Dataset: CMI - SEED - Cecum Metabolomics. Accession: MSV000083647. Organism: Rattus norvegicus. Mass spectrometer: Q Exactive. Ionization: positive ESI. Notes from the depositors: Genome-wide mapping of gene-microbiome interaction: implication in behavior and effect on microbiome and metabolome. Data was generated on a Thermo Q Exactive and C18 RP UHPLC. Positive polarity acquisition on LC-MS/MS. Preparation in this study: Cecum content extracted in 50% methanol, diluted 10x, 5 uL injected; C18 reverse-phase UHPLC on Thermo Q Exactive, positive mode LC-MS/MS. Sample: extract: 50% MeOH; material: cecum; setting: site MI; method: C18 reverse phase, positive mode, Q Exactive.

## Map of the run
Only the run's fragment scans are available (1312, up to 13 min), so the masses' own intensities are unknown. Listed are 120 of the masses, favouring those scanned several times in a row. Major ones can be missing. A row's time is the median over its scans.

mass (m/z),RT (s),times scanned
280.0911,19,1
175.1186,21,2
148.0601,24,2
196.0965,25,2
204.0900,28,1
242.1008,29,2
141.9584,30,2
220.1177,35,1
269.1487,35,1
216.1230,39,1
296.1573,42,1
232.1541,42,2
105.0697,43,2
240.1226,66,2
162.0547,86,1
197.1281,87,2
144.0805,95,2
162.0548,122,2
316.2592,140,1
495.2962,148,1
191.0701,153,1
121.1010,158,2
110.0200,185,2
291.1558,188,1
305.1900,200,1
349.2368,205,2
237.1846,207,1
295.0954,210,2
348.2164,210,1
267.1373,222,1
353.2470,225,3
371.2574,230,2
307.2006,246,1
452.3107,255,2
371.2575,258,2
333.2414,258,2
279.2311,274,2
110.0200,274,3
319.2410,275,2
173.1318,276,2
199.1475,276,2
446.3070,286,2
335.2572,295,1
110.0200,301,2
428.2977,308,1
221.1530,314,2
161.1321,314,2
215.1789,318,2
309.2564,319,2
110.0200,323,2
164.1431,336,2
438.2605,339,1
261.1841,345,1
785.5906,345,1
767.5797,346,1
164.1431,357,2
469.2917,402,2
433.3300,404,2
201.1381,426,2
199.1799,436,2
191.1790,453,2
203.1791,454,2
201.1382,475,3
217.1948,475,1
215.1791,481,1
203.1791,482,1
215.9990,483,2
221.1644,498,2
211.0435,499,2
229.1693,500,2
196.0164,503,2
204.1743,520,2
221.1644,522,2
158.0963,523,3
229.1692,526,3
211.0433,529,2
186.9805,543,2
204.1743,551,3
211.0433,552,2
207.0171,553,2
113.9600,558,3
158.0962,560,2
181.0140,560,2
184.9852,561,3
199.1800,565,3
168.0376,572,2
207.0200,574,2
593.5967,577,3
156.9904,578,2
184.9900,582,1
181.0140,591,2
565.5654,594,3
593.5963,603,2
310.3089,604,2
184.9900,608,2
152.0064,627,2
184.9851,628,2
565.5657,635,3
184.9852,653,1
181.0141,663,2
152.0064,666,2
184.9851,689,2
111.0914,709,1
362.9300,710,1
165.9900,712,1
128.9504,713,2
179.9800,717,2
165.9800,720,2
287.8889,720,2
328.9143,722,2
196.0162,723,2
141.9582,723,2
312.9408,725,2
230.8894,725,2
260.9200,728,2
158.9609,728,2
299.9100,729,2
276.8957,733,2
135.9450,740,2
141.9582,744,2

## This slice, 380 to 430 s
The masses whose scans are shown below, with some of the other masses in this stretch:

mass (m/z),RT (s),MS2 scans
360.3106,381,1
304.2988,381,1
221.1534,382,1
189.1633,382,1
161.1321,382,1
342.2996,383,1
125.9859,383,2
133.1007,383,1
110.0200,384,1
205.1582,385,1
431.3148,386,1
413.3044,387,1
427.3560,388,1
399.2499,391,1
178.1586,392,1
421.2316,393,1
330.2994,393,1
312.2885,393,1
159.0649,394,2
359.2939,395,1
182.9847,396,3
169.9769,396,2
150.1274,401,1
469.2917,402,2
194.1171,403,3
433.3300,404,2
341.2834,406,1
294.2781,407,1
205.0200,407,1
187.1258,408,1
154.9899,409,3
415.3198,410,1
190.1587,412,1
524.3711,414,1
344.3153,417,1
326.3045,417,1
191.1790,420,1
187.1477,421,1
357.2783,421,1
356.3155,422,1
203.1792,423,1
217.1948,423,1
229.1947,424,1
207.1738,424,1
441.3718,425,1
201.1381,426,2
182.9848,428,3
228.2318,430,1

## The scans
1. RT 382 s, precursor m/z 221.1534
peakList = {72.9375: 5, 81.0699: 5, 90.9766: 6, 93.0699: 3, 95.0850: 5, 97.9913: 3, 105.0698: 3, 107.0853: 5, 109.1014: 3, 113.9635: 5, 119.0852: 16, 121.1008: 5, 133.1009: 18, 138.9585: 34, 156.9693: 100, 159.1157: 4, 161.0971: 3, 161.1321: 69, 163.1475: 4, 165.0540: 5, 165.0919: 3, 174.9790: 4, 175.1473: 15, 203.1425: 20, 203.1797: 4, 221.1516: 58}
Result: Mass differences fit H2O to 203.1425, CH2O2 to 175.1473, C2H4O2 to 161.1321. Small ions: 161.1321 C12H17+, 133.1009 C10H13+, 119.0852 C9H11+, 107.0853 C8H11+, 81.0699 C6H9+.

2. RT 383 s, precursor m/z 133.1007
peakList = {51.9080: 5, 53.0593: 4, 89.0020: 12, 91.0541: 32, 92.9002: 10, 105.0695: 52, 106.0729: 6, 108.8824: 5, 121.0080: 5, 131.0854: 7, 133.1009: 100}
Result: Likely formula C10H14O ([M+H-H2O]+, ion C10H13+). A better scan would help confirm this.
Annotated peaks: 133.1009: precursor; 105.0695: C8H9+ loss of C2H4; 91.0541: C7H7+ loss of C3H6
Ranked candidates for C10H14O [M+H-H2O]+: 12% 4-tert-Butylphenol, CC(C)(C)c1ccc(O)cc1; 4% p-Cymen-8-ol, Cc1ccc(C(C)(C)O)cc1; 3% Cuminyl alcohol, CC(C)c1ccc(CO)cc1; 81% other

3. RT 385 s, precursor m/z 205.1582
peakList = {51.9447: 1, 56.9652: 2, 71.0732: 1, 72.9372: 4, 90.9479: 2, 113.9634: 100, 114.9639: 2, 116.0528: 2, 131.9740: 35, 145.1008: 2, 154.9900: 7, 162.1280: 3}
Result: Best ion formula, uncertain: C14H21O+. Another ion of the same compound would help confirm this. Much of the strong signal is not assigned to this ion.

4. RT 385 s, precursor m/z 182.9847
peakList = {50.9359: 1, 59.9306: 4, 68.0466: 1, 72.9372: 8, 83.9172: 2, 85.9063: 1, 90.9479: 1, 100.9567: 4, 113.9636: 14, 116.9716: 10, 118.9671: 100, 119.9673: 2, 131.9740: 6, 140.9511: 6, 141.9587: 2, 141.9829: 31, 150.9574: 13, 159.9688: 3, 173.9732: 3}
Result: Likely inorganic or metal-containing ion.

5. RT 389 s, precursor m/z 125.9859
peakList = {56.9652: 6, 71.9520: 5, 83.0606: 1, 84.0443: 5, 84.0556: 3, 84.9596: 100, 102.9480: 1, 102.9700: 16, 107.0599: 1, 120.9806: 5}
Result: Likely calcium adduct ion: CaC3H4NO2+.

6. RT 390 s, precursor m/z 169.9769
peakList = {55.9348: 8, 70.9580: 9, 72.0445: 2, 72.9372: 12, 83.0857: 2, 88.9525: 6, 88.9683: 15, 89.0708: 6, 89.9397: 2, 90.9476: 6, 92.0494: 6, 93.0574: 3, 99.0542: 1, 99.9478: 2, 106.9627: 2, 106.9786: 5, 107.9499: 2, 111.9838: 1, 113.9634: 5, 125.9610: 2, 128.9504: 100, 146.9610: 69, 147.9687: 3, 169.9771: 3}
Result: Likely inorganic or metal-containing ion.

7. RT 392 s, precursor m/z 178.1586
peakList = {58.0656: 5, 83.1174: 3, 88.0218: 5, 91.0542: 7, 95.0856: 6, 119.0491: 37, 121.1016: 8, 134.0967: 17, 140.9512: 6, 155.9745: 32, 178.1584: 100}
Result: Best ion formula, uncertain: C12H20N+.

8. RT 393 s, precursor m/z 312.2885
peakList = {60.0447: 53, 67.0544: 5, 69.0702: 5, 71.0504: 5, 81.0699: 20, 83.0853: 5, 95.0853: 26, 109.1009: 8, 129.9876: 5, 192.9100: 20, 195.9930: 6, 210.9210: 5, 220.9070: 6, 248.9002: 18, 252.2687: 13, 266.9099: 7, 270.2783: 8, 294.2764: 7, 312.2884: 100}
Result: Tentatively the lipid Cer 19:0;O2 (C19H39NO3, [M+H-H2O]+).
Annotated peaks: 312.2884: precursor; 270.2783: C17H36NO+ loss of C2H2O; 252.2687: C17H34N+ loss of C2H4O2; 109.1009: C8H13+; 95.0853: C7H11+; 83.0853: C6H11+; 81.0699: C6H9+; 69.0702: C5H9+; 67.0544: C5H7+; 60.0447: C2H6NO+

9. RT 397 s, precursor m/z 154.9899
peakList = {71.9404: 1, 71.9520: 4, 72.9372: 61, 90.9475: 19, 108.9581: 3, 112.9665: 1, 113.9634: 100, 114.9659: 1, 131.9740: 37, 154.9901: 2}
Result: Likely inorganic or metal-containing ion.

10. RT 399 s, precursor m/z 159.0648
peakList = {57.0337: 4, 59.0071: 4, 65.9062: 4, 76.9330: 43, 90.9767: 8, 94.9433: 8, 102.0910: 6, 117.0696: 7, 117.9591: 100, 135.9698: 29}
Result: Likely inorganic or metal-containing ion.

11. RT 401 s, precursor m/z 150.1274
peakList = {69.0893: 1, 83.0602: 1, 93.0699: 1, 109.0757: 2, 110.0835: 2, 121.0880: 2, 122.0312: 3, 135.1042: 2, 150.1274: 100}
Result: Ion formula C10H16N+; adduct and structure open.

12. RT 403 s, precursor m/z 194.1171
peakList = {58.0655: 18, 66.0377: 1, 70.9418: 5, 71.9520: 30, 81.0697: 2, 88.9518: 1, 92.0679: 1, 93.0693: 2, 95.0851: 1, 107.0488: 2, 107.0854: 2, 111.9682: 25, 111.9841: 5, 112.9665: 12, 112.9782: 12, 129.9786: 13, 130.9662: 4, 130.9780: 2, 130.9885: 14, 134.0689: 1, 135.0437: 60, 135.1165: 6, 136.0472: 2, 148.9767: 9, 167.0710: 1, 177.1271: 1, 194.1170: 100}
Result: Likely formula C11H16NO2 ([M]+, ion C11H16NO2+).

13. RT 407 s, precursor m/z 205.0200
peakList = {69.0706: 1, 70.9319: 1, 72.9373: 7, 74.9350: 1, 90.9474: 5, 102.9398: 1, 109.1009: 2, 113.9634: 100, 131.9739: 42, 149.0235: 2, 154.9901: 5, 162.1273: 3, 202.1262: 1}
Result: Likely inorganic or metal-containing ion.

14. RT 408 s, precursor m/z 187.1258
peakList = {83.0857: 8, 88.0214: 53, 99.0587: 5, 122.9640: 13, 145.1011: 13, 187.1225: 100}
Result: Small ions: 83.0857 C6H11+. Ranked ion formulas (unconfirmed): C9H19N2S+ 0.25.

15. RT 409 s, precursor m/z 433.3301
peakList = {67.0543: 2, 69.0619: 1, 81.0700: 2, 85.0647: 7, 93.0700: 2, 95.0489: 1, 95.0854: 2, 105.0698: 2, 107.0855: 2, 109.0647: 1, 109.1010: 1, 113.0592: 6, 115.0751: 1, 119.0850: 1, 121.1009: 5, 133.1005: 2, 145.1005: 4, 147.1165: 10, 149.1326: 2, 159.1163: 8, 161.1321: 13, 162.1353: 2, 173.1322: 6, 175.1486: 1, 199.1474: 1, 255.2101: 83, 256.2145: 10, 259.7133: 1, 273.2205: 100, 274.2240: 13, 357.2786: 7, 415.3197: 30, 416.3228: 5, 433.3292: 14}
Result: [M+H]+ of C27H44O4; a weak lead is Barbourgenin, CC1C2C(CC3C4CCC5CC(O)CCC5(C)C4CCC32C)OC12CCC(CO)CO2 or something close to it.
Annotated peaks: 433.3292: precursor; 415.3197: C27H43O3+ loss of H2O; 357.2786: C24H37O2+ loss of C3H8O2; 273.2205: C19H29O+; 255.2101: C19H27+; 173.1322: C13H17+; 161.1321: C12H17+; 159.1163: C12H15+; 147.1165: C11H15+; 145.1005: C11H13+; 121.1009: C9H13+; 113.0592: C6H9O2+; 85.0647: C5H9O+

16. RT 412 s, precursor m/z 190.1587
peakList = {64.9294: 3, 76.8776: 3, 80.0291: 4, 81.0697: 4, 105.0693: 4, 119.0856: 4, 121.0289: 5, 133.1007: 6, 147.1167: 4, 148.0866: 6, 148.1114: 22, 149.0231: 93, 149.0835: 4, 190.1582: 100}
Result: Ion formula C13H20N+; adduct and structure open. A better scan would help confirm this.

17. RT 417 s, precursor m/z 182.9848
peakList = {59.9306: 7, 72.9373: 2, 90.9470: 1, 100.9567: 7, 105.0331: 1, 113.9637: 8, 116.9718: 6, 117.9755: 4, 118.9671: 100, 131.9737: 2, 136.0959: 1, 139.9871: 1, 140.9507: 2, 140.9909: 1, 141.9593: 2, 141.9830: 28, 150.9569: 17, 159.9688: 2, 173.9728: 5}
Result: Likely inorganic or metal-containing ion.

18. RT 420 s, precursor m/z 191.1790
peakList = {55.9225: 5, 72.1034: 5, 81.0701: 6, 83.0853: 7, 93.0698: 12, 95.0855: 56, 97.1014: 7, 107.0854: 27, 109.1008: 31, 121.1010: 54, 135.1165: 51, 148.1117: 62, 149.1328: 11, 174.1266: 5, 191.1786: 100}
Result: Ion formula C14H23+; adduct and structure open.
Annotated peaks: 191.1786: precursor; 149.1328: C11H17+ loss of C3H6; 135.1165: C10H15+ loss of C4H8; 121.1010: C9H13+ loss of C5H10; 109.1008: C8H13+ loss of C6H10; 107.0854: C8H11+ loss of C6H12; 97.1014: C7H13+ loss of C7H10; 95.0855: C7H11+ loss of C7H12; 93.0698: C7H9+ loss of C7H14; 83.0853: C6H11+; 81.0701: C6H9+

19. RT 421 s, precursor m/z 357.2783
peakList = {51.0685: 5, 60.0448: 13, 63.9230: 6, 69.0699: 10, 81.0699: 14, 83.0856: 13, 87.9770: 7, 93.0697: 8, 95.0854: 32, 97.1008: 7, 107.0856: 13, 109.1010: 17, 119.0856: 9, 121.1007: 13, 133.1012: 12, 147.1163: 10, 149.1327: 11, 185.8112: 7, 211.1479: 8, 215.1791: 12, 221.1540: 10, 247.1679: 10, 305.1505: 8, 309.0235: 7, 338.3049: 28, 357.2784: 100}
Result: Ion formula C24H37O2+; adduct and structure open.
Annotated peaks: 357.2784: precursor; 247.1679: C16H23O2+; 221.1540: C14H21O2+; 215.1791: C16H23+; 211.1479: C16H19+; 149.1327: C11H17+; 147.1163: C11H15+; 133.1012: C10H13+; 121.1007: C9H13+; 119.0856: C9H11+; 109.1010: C8H13+; 107.0856: C8H11+; 97.1008: C7H13+; 95.0854: C7H11+; 93.0697: C7H9+; 83.0856: C6H11+; 81.0699: C6H9+; 69.0699: C5H9+

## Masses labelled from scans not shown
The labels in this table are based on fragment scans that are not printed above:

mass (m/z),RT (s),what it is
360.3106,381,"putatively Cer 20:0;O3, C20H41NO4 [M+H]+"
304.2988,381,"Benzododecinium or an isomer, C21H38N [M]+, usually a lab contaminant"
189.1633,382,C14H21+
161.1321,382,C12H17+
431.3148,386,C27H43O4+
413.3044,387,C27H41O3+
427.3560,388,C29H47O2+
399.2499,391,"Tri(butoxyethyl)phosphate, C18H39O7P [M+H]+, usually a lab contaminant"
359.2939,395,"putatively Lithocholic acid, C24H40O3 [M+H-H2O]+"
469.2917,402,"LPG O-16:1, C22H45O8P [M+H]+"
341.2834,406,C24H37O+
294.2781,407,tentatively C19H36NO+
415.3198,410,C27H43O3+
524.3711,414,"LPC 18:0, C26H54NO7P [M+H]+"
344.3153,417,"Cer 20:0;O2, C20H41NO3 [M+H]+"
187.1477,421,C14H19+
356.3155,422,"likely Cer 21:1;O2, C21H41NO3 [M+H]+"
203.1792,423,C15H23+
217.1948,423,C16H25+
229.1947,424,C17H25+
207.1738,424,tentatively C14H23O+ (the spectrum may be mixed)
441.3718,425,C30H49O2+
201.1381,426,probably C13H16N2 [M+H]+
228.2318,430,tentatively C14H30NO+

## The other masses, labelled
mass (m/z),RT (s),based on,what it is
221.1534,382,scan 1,unlabelled
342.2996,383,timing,probably [M+H-H2O]+ of the molecule that gives 360.3106 (putatively Cer 20:0;O3)
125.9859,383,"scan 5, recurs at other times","probably a calcium adduct ion (perhaps background, or a peak's tail)"
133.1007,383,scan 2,probably C10H14O [M+H-H2O]+
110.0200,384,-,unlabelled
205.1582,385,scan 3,tentatively C14H21O+ (the spectrum may be mixed)
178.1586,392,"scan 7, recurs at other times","tentatively C12H20N+ (perhaps background, or a peak's tail)"
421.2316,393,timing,"probably [M+Na]+ of the molecule that gives 399.2499 (Tri(butoxyethyl)phosphate), usually a lab contaminant"
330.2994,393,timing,probably [M+H]+ of the molecule that gives 312.2885 (tentatively Cer 19:0;O2)
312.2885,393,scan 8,"tentatively Cer 19:0;O2, C19H39NO3 [M+H-H2O]+"
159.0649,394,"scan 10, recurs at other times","probably an inorganic or metal-containing ion (perhaps background, or a peak's tail)"
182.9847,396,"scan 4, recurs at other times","probably an inorganic or metal-containing ion (perhaps background, or a peak's tail)"
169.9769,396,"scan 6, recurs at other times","probably an inorganic or metal-containing ion (perhaps background, or a peak's tail)"
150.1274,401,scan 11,probably C10H16N+
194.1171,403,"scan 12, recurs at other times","probably C11H16NO2 [M]+ (perhaps background, or a peak's tail)"
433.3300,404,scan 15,"tentatively Barbourgenin or an isomer, C27H44O4 [M+H]+"
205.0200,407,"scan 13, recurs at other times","probably an inorganic or metal-containing ion (perhaps background, or a peak's tail)"
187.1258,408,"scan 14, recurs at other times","unlabelled (perhaps background, or a peak's tail)"
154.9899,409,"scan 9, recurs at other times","probably an inorganic or metal-containing ion (perhaps background, or a peak's tail)"
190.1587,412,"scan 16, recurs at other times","probably C13H20N+ (perhaps background, or a peak's tail)"
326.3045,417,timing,probably [M+H-H2O]+ of the molecule that gives 344.3153 (Cer 20:0;O2)
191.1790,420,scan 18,C14H23+
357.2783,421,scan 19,C24H37O2+
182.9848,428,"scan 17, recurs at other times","probably an inorganic or metal-containing ion (perhaps background, or a peak's tail)"

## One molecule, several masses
- At 381 s, 2 masses probably come from one molecule, putatively Cer 20:0;O3 (C20H41NO4): 360.3106 [M+H]+ and 342.2996 [M+H-H2O]+.
- At 391 s, 2 masses probably come from one molecule, Tri(butoxyethyl)phosphate (C18H39O7P), usually a lab contaminant: 399.2499 [M+H]+ and 421.2316 [M+Na]+.
- At 393 s, 2 masses probably come from one molecule, tentatively Cer 19:0;O2 (C19H39NO3): 312.2885 [M+H-H2O]+ and 330.2994 [M+H]+.
- At 417 s, 2 masses probably come from one molecule, Cer 20:0;O2 (C20H41NO3): 344.3153 [M+H]+ and 326.3045 [M+H-H2O]+.